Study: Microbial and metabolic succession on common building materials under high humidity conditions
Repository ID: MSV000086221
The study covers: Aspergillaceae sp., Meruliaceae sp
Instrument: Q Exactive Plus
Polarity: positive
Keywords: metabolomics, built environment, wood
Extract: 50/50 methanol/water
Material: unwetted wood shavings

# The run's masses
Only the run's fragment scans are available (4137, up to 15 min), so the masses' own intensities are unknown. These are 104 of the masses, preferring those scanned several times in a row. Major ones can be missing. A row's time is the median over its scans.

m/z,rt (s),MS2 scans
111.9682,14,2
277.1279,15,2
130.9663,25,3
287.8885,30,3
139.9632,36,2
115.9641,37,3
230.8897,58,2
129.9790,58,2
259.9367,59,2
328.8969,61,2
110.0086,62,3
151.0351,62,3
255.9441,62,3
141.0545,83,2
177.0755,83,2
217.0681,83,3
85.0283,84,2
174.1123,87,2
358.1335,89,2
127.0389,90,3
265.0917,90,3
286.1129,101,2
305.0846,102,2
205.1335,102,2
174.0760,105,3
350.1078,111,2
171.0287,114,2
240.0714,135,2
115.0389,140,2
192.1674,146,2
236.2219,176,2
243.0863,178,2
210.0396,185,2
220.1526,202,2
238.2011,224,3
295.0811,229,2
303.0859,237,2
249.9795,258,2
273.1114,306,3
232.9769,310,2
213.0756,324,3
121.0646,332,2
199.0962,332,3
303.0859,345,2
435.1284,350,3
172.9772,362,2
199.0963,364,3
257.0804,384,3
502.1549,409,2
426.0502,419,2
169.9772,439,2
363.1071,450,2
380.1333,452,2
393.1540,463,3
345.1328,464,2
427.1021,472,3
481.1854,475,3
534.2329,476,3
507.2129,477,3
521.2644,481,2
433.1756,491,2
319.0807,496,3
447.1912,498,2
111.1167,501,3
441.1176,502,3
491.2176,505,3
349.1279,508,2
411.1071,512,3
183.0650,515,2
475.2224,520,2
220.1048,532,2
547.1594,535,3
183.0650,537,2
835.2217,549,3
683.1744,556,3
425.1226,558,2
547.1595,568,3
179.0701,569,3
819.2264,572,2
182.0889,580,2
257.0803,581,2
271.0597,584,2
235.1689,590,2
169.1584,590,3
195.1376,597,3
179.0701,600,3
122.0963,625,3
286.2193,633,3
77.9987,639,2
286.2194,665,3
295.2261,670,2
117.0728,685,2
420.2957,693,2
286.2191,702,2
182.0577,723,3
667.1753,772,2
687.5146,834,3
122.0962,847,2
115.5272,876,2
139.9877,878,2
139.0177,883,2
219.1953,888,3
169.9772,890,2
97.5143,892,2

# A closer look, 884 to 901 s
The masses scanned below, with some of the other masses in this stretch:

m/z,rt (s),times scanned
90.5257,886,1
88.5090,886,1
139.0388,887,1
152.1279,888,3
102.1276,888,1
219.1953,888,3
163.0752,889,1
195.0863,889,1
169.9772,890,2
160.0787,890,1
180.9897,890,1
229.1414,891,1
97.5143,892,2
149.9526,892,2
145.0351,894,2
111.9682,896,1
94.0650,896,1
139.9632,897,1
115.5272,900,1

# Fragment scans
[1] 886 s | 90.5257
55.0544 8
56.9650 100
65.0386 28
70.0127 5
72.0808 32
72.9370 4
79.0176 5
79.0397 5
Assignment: No formula scored well. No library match.

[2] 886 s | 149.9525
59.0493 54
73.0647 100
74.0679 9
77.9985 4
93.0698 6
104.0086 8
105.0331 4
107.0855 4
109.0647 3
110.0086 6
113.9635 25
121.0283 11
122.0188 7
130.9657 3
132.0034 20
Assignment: No formula scored well. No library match.

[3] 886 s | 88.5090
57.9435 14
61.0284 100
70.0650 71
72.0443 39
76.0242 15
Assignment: No formula scored well. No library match.

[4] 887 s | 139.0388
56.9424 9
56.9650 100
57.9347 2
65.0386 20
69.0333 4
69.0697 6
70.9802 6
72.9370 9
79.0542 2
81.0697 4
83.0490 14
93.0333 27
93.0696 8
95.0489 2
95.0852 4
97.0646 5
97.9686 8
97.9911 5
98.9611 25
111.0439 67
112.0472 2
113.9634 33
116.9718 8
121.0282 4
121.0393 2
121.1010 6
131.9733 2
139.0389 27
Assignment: The ion is C7H7O3+.

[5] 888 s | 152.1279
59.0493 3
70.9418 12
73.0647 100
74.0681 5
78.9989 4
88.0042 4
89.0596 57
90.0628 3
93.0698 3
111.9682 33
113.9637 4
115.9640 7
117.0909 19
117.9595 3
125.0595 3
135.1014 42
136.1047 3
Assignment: [M+NH4]+ of C6H14O3; best candidate, uncertain: 2-(2-Ethoxyethoxy)ethanol, CCOCCOCCO. (p = 0.64). Likely class: Organooxygen compounds.
Possible structures for C6H14O3 [M+NH4]+ (probability):
2-(2-Ethoxyethoxy)ethanol, CCOCCOCCO, p=64%
other, p=36%
Peak assignments:
135.1014 = C6H15O3+ (NH3 lost)
117.0909 = C6H13O2+ (H2O + NH3 lost)
89.0596 = C4H9O2+
73.0647 = C4H9O+

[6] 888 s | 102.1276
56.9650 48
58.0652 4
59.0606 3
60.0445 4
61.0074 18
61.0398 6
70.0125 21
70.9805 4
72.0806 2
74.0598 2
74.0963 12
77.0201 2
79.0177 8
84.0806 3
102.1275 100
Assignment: Ion formula probably C6H16N+. This spectrum alone may not be enough to confirm it.

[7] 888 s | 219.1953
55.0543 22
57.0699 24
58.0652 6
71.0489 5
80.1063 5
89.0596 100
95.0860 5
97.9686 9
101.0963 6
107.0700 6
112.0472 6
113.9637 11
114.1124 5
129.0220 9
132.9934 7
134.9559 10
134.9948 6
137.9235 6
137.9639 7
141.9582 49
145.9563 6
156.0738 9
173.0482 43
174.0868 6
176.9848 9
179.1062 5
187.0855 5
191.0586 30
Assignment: C12H27O3+; most likely C12H26O3 as [M+H]+. No structure assigned. (p = 0.84). Likely class: Organooxygen compounds.
Peak assignments:
107.0700 = C4H11O3+
101.0963 = C6H13O+
95.0860 = C7H11+
71.0489 = C4H7O+
57.0699 = C4H9+
55.0543 = C4H7+

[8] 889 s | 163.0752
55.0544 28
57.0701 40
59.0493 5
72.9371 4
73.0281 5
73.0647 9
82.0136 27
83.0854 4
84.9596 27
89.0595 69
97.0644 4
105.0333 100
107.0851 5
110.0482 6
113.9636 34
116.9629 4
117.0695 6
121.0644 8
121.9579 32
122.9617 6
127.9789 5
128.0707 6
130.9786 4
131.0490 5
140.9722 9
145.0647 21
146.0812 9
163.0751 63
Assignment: The ion is C10H11O2+.

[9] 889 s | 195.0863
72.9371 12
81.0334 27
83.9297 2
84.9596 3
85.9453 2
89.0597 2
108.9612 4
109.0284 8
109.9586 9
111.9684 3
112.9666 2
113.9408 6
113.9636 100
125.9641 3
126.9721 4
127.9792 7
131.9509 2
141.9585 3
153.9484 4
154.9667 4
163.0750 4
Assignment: The ion is C7H15O6+. Some main peaks are unassigned, so the spectrum may be mixed.

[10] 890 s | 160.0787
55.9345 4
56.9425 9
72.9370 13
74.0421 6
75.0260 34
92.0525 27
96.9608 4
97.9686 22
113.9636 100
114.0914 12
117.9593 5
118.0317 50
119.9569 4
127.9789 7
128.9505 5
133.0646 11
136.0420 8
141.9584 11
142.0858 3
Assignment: Neutral losses: C3H6 to 118.0317. Small ions: 114.0914 C6H12NO+. No formula scored well. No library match.

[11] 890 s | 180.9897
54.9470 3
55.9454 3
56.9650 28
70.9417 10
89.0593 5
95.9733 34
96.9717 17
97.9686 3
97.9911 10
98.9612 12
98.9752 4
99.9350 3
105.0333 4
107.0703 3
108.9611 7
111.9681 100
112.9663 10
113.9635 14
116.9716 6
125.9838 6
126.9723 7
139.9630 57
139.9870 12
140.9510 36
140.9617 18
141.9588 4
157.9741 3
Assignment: Likely inorganic or metal-containing ion. (p = 0.80)

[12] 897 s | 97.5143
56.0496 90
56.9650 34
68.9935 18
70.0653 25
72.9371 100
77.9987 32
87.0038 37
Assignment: No formula scored well. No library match.

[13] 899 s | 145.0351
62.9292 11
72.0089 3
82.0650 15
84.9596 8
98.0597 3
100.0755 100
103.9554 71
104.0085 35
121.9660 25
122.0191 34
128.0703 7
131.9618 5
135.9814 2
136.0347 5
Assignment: No formula scored well. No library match.

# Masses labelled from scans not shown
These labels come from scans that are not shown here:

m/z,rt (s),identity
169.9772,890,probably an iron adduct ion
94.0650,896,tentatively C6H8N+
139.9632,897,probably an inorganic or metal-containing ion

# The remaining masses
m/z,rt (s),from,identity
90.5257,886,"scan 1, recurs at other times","unknown (perhaps background, or a peak's tail)"
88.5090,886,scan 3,unknown
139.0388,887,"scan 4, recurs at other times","probably C7H7O3+ (perhaps background, or a peak's tail)"
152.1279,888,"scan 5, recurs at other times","tentatively 2-(2-Ethoxyethoxy)ethanol, C6H14O3 [M+NH4]+, usually a lab contaminant (perhaps background, or a peak's tail)"
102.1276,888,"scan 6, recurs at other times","tentatively C6H16N+ (perhaps background, or a peak's tail)"
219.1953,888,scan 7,probably C12H26O3 [M+H]+
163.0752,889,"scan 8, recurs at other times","probably C10H11O2+ (perhaps background, or a peak's tail)"
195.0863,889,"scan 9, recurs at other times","probably C7H15O6+ (the spectrum may be mixed) (perhaps background, or a peak's tail)"
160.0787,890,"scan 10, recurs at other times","unknown (perhaps background, or a peak's tail)"
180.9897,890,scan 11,probably an inorganic or metal-containing ion
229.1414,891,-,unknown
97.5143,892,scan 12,unknown
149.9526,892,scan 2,unknown
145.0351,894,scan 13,unknown
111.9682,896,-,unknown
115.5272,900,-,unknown